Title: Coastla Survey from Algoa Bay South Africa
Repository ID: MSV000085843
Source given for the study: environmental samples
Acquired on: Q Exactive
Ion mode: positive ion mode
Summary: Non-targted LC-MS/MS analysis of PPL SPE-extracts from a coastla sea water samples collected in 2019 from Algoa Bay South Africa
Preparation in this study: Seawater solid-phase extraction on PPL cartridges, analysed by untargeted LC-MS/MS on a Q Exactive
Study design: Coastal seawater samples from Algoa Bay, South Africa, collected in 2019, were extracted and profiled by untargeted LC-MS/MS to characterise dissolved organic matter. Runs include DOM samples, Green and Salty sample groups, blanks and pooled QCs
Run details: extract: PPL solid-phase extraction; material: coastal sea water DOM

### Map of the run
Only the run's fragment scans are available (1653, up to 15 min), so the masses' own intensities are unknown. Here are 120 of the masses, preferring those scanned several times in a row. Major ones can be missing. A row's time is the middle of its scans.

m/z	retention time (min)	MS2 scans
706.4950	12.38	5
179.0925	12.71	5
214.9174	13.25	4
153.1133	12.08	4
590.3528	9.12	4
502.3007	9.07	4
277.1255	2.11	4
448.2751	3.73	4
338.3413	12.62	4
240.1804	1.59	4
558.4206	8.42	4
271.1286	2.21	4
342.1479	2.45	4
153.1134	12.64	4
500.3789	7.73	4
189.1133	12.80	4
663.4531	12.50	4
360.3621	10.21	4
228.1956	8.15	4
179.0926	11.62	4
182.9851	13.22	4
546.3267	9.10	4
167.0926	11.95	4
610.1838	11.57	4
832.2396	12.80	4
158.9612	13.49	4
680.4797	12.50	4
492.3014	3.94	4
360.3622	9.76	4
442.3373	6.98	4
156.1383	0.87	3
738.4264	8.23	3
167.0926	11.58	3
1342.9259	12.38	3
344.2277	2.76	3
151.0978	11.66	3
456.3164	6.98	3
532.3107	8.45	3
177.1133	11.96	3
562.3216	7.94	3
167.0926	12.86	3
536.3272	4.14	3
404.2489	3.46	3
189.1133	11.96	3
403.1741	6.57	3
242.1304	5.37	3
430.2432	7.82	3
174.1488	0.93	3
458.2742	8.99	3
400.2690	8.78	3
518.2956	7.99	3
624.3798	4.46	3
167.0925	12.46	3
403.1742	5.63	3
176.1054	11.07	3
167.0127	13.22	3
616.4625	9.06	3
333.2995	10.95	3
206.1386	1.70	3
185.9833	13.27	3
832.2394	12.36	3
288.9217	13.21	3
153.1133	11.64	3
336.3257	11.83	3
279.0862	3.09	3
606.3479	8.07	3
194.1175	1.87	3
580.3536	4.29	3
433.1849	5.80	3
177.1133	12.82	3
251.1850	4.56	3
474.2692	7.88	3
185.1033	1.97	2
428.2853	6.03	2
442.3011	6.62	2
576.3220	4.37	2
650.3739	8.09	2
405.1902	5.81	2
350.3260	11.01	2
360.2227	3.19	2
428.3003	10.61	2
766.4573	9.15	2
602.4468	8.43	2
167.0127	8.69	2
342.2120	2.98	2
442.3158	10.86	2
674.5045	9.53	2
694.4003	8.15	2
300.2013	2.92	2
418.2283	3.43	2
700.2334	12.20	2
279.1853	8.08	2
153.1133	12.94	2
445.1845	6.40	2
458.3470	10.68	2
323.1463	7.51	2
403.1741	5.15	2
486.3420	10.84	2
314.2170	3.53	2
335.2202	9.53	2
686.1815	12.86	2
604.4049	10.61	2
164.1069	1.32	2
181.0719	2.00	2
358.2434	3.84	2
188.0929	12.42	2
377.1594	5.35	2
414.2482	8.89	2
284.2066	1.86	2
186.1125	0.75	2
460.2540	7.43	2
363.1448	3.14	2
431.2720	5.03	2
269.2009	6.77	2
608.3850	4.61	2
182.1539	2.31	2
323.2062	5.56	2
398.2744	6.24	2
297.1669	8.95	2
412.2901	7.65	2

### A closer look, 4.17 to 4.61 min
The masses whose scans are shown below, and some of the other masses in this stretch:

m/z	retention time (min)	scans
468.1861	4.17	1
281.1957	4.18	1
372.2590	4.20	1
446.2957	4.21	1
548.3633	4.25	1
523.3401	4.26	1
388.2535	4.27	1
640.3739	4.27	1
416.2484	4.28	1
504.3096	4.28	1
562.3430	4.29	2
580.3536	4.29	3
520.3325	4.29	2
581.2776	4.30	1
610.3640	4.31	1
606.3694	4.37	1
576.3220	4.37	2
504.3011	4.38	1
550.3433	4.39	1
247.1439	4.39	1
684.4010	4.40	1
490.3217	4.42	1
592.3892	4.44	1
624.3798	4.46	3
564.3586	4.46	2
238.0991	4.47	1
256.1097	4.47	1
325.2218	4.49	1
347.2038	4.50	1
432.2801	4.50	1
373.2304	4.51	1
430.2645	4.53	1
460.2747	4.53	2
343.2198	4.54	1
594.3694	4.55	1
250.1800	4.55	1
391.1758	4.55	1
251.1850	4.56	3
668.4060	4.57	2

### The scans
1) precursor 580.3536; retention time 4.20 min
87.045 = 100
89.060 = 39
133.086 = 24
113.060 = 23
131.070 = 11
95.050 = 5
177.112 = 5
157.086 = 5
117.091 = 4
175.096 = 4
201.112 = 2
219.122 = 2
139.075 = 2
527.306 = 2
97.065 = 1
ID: Best ion formula, uncertain: C24H54NO14+. Estimated probability 0.66.
Assigned peaks:
  177.112 C8H17O4+
  157.086 C8H13O3+
  133.086 C6H13O3+
  131.070 C6H11O3+
  113.060 C6H9O2+
  95.050 C6H7O+
  89.060 C4H9O2+
  87.045 C4H7O2+
Structure candidates for C24H50O14 [M+NH4]+, most likely first:
  OCCOCCOCCOCCOCCOCCOCCOCCOCCOCCOCCOCCOO: 20%
  OCCOCCOCCOCCOCCOCCOOCCOCCOCCOCCOCCOCCO: 4%
  something else: 76%

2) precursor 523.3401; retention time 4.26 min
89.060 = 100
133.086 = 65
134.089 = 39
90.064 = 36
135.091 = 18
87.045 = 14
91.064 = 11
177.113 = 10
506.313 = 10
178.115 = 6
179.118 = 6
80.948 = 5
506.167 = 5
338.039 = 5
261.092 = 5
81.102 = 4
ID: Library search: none. Formula: undetermined. Fragments with one fitting formula: 133.086 C6H13O3+, 89.060 C4H9O2+, 87.045 C4H7O2+.

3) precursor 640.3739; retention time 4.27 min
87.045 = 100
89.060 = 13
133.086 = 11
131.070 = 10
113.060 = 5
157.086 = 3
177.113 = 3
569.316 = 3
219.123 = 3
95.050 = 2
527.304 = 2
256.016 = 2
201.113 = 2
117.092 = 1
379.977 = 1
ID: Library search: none. Formula: undetermined. Fragments with one fitting formula: 133.086 C6H13O3+, 131.070 C6H11O3+, 113.060 C6H9O2+, 89.060 C4H9O2+, 87.045 C4H7O2+.

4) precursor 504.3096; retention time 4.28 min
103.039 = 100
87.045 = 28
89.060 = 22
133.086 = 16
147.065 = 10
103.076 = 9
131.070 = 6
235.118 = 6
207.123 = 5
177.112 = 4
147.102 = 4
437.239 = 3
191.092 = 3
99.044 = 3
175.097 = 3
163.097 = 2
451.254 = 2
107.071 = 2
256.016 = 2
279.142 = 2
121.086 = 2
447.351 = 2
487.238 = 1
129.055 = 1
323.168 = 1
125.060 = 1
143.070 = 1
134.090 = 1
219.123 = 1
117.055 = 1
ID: Likely undecaethylene glycol, OCCOCCOCCOCCOCCOCCOCCOCCOCCOCCOCCO (C22H46O12, [M+H]+). What was isolated is the M+1 isotope of that ion. Estimated probability 0.72.

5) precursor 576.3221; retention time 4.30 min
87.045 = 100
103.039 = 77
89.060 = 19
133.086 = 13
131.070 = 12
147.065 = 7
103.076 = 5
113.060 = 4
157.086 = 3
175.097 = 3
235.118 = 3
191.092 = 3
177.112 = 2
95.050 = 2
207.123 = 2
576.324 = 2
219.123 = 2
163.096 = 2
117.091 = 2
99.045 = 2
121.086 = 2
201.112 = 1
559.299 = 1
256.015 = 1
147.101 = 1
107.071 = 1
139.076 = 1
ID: Tentatively CC(=O)OCCOCCOCCOCCOCCOCCOCCOCCOCCOCCOCC(=O)O (C24H46O14, [M+NH4]+). Estimated probability 0.52.
Assigned peaks:
  576.324 C24H50NO14+ precursor
  147.065 C6H11O4+
  133.086 C6H13O3+
  131.070 C6H11O3+
  103.076 C5H11O2+
  103.039 C4H7O3+
  89.060 C4H9O2+
  87.045 C4H7O2+
Structure candidates for C24H46O14 [M+NH4]+, most likely first:
  CC(=O)OCCOCCOCCOCCOCCOCCOCCOCCOCCOCCOCC(=O)O: 52%
  O=CCOCCOCCOCCOCCOCCOCCOCCOCCOCCOCCOCC(=O)O: 6%
  something else: 42%

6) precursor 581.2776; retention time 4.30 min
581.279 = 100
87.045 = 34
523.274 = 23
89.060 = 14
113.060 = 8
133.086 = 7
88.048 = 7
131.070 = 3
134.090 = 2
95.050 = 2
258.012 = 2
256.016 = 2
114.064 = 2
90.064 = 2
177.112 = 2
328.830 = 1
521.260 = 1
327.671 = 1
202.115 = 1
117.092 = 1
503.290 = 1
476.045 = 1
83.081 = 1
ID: Comes out with scan 5, and together they fit one molecule, C24H46O14, as [M+NH4]+ there and [M+Na]+ here. The ion is then C24H46NaO14+.
Assigned peaks:
  581.279 C24H46NaO14+ precursor
  523.274 C22H44NaO12+
  177.112 C8H17O4+
  133.086 C6H13O3+
  131.070 C6H11O3+
  113.060 C6H9O2+
  95.050 C6H7O+
  89.060 C4H9O2+
  87.045 C4H7O2+

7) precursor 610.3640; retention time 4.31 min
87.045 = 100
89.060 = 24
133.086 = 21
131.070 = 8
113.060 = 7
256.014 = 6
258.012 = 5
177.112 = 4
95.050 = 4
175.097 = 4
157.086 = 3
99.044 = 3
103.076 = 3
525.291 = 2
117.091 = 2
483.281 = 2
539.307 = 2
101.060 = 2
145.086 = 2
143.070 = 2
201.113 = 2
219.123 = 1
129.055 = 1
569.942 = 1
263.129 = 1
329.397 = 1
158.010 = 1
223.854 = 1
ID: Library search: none. Formula: undetermined. Fragments with one fitting formula: 133.086 C6H13O3+, 131.070 C6H11O3+, 113.060 C6H9O2+, 89.060 C4H9O2+, 87.045 C4H7O2+.

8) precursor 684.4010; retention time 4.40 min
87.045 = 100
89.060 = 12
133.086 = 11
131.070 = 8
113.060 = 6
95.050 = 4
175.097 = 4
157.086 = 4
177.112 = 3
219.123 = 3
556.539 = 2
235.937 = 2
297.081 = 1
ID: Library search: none. Formula: undetermined. Fragments with one fitting formula: 133.086 C6H13O3+, 131.070 C6H11O3+, 113.060 C6H9O2+, 89.060 C4H9O2+, 87.045 C4H7O2+.

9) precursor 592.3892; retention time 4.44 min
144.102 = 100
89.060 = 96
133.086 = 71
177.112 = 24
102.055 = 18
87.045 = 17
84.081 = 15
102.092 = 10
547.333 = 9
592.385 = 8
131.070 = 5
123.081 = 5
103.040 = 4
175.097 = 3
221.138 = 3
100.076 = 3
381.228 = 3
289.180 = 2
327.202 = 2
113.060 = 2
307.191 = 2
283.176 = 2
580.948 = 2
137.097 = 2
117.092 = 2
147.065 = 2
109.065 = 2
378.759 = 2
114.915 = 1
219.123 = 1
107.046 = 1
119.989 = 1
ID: Best ion formula, uncertain: C26H58NO13+. This scan alone may not settle the call. Estimated probability 0.76.
Assigned peaks:
  592.385 C26H58NO13+ precursor
  547.333 C24H51O13+
  177.112 C8H17O4+
  133.086 C6H13O3+
  131.070 C6H11O3+
  123.081 C8H11O+
  103.040 C4H7O3+
  89.060 C4H9O2+
  87.045 C4H7O2+

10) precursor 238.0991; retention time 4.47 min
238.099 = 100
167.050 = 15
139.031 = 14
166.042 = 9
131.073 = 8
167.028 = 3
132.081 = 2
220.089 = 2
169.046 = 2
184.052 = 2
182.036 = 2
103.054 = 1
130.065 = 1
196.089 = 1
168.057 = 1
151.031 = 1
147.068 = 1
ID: Tentatively Radafaxine, CC1NC(C)(C)COC1(O)c1cccc(Cl)c1 (C13H18ClNO2, [M+H-H2O]+). Estimated probability 0.66. Likely class: Oxazinanes.
Assigned peaks:
  238.099 C13H17ClNO+ precursor
  220.089 C13H15ClN+
  196.089 C11H15ClN+
  184.052 C9H11ClNO+
  182.036 C9H9ClNO+
  168.057 C9H11ClN+
  167.050 C9H10ClN+•
  166.042 C9H9ClN+
  139.031 C8H8Cl+
  132.081 C9H10N+
  131.073 C9H9N+•
  130.065 C9H8N+
  103.054 C8H7+
Structure candidates for C13H18ClNO2 [M+H-H2O]+, most likely first:
  Radafaxine, CC1NC(C)(C)COC1(O)c1cccc(Cl)c1: 66%
  hydroxybupropion, CC(NC(C)(C)CO)C(=O)c1cccc(Cl)c1: 23%
  something else: 11%

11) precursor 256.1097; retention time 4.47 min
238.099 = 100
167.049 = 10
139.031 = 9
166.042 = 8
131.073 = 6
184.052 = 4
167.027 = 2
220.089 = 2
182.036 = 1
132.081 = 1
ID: Comes out with scan 10, and the two masses fit one molecule, C13H18ClNO2, as [M+H-H2O]+ there and [M+H]+ here. [M+H]+ of C13H18ClNO2: Radafaxine, CC1NC(C)(C)COC1(O)c1cccc(Cl)c1, or an isomer much like it. Estimated probability 0.96.
Assigned peaks:
  238.099 C13H17ClNO+
  167.049 C9H10ClN+•
  166.042 C9H9ClN+
  139.031 C8H8Cl+
Structure candidates for C13H18ClNO2 [M+H]+, most likely first:
  Radafaxine, CC1NC(C)(C)COC1(O)c1cccc(Cl)c1: 10%
  hydroxybupropion, CC(NC(C)(C)CO)C(=O)c1cccc(Cl)c1: 3%
  something else: 87%

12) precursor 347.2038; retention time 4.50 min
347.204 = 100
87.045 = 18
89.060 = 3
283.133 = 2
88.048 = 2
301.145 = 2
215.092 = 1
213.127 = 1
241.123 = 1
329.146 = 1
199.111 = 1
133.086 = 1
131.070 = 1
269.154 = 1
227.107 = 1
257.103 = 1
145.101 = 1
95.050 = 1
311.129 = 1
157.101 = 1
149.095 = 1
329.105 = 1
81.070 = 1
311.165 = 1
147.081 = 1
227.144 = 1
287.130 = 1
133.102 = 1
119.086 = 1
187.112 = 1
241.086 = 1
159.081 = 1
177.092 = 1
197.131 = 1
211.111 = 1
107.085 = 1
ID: C15H32NaO7+; most likely C15H32O7 as [M+Na]+. No structure assigned. Estimated probability 0.85. Likely class: Organooxygen compounds. This ion alone may not settle the call.
Assigned peaks:
  347.204 C15H32NaO7+ precursor
  187.112 C13H15O+
  177.092 C11H13O2+
  159.081 C11H11O+
  157.101 C12H13+
  147.081 C10H11O+
  145.101 C11H13+
  133.102 C10H13+
  133.086 C6H13O3+
  131.070 C6H11O3+
  119.086 C9H11+
  95.050 C6H7O+
  89.060 C4H9O2+
  87.045 C4H7O2+
  81.070 C6H9+

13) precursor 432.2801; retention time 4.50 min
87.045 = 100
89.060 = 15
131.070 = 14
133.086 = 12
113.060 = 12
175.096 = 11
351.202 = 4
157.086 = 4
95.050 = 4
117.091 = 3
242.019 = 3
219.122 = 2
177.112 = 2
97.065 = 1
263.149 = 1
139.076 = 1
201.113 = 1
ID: Likely Nonaethylene glycol, OCCOCCOCCOCCOCCOCCOCCOCCOCCO (C18H38O10, [M+NH4]+). Estimated probability 0.79.
Assigned peaks:
  351.202 C16H31O8+
  175.096 C8H15O4+
  157.086 C8H13O3+
  133.086 C6H13O3+
  131.070 C6H11O3+
  113.060 C6H9O2+
  89.060 C4H9O2+
  87.045 C4H7O2+
Structure candidates for C18H38O10 [M+NH4]+, most likely first:
  Nonaethylene glycol, OCCOCCOCCOCCOCCOCCOCCOCCOCCO: 79%
  something else: 21%

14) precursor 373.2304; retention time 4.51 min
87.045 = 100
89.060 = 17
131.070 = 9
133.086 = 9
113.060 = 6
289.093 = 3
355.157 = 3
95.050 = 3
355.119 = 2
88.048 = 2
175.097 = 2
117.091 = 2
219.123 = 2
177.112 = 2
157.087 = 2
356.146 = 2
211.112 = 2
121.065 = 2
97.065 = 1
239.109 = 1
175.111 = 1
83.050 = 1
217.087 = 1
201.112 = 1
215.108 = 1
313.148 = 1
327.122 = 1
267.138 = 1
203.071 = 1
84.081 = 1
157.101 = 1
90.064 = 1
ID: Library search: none. Formula: undetermined. Fragments with one fitting formula: 133.086 C6H13O3+, 131.070 C6H11O3+, 113.060 C6H9O2+, 89.060 C4H9O2+, 87.045 C4H7O2+.

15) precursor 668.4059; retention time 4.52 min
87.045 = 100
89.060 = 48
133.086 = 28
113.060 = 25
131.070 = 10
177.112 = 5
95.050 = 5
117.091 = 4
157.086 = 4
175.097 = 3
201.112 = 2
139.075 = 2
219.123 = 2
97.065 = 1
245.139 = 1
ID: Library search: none. Formula: undetermined. Fragments with one fitting formula: 133.086 C6H13O3+, 131.070 C6H11O3+, 113.060 C6H9O2+, 95.050 C6H7O+, 89.060 C4H9O2+, 87.045 C4H7O2+.

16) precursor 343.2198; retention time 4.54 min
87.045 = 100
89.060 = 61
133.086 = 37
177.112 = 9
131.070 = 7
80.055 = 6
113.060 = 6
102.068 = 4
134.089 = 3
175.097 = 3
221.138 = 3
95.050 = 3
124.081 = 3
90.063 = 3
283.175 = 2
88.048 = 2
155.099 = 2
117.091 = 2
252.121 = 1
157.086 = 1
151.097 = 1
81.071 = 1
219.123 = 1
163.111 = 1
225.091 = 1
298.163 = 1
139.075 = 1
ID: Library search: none. Formula: undetermined. Fragments with one fitting formula: 133.086 C6H13O3+, 131.070 C6H11O3+, 113.060 C6H9O2+, 89.060 C4H9O2+, 87.045 C4H7O2+.

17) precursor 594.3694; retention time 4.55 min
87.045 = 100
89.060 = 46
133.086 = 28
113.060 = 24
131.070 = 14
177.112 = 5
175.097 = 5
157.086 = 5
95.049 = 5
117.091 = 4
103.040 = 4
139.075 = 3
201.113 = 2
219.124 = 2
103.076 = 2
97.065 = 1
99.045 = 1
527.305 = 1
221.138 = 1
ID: C25H56NO14+; most likely C25H52O14 as [M+NH4]+. No structure assigned. Estimated probability 0.79.
Assigned peaks:
  177.112 C8H17O4+
  175.097 C8H15O4+
  157.086 C8H13O3+
  133.086 C6H13O3+
  131.070 C6H11O3+
  117.091 C6H13O2+
  113.060 C6H9O2+
  95.049 C6H7O+
  89.060 C4H9O2+
  87.045 C4H7O2+

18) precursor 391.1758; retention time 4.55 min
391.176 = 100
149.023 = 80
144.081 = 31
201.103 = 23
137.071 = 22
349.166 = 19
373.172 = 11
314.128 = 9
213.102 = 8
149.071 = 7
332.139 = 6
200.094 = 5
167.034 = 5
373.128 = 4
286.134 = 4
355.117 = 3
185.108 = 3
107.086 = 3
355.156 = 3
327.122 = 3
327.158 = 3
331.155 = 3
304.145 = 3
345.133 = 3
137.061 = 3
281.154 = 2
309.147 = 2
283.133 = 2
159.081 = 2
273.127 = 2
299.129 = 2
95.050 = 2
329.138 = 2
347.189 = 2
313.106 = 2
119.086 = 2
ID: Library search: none. Candidate ion formulas, none certain: C22H23N4O3+, score 0.35. Neutral losses: C2H2O to 349.166. Fragments with one fitting formula: 149.023 C8H5O3+, 144.081 C10H10N+, 137.071 C7H9N2O+.

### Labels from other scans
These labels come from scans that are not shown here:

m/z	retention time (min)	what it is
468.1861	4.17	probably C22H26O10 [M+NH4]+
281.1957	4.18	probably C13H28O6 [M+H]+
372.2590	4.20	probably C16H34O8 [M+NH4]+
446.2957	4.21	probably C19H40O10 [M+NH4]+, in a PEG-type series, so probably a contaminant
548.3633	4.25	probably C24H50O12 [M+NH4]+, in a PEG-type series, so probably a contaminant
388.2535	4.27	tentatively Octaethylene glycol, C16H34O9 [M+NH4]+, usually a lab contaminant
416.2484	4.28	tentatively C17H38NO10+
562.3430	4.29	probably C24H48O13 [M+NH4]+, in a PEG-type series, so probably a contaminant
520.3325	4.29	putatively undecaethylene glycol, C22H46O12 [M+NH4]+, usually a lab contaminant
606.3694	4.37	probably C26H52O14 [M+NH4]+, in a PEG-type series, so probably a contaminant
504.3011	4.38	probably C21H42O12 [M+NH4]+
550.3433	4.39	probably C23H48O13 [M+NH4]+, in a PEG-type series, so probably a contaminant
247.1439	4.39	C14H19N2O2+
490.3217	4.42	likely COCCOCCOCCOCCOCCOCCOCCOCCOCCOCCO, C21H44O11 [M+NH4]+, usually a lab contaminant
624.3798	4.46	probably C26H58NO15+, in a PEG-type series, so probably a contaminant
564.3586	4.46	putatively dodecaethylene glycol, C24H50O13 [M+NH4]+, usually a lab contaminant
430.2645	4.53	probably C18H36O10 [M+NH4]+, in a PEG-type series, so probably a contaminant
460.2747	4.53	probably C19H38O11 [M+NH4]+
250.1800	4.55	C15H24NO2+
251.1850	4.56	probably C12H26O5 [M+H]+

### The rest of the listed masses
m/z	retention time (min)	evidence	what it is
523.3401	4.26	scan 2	not assigned
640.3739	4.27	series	probably an ethoxylated polymer, in a series 44.026 Da apart in neutral mass
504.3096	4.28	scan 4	perhaps an isotope peak of C22H47O12+
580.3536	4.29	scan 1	tentatively C24H54NO14+, in a PEG-type series, so probably a contaminant
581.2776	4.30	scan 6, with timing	probably [M+Na]+ of the molecule that gives 576.3220 (tentatively CC(=O)OCCOCCOCCOCCOCCOCCOCCOCCOCCOCCOCC(=O)O), usually a lab contaminant
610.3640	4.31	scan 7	not assigned
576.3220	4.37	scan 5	tentatively CC(=O)OCCOCCOCCOCCOCCOCCOCCOCCOCCOCCOCC(=O)O, C24H46O14 [M+NH4]+, usually a lab contaminant
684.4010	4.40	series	probably an ethoxylated polymer, in a series 44.026 Da apart in neutral mass
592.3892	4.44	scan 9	tentatively C26H58NO13+, in a PEG-type series, so probably a contaminant
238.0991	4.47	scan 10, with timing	probably [M+H-H2O]+ of the molecule that gives 256.1097 (Radafaxine or an isomer)
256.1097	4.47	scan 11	Radafaxine or an isomer, C13H18ClNO2 [M+H]+
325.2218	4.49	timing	probably [M+H]+ of the molecule that gives 347.2038 (C15H32O7)
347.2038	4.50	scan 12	probably C15H32O7 [M+Na]+
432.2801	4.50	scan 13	likely Nonaethylene glycol, C18H38O10 [M+NH4]+, usually a lab contaminant
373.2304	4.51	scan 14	not assigned
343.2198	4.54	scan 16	not assigned
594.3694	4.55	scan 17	probably C25H52O14 [M+NH4]+, in a PEG-type series, so probably a contaminant
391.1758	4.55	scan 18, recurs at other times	not assigned (perhaps background, or a peak's tail)
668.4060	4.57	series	probably an ethoxylated polymer, in a series 44.026 Da apart in neutral mass

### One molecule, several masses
- At 4.37 min, 2 masses probably come from one molecule, tentatively CC(=O)OCCOCCOCCOCCOCCOCCOCCOCCOCCOCCOCC(=O)O (C24H46O14), usually a lab contaminant: 576.3220 [M+NH4]+ and 581.2776 [M+Na]+.
- At 4.47 min, 2 masses probably come from one molecule, Radafaxine or an isomer (C13H18ClNO2): 256.1097 [M+H]+ and 238.0991 [M+H-H2O]+.
- At 4.50 min, 2 masses probably come from one molecule, C15H32O7: 347.2038 [M+Na]+ and 325.2218 [M+H]+.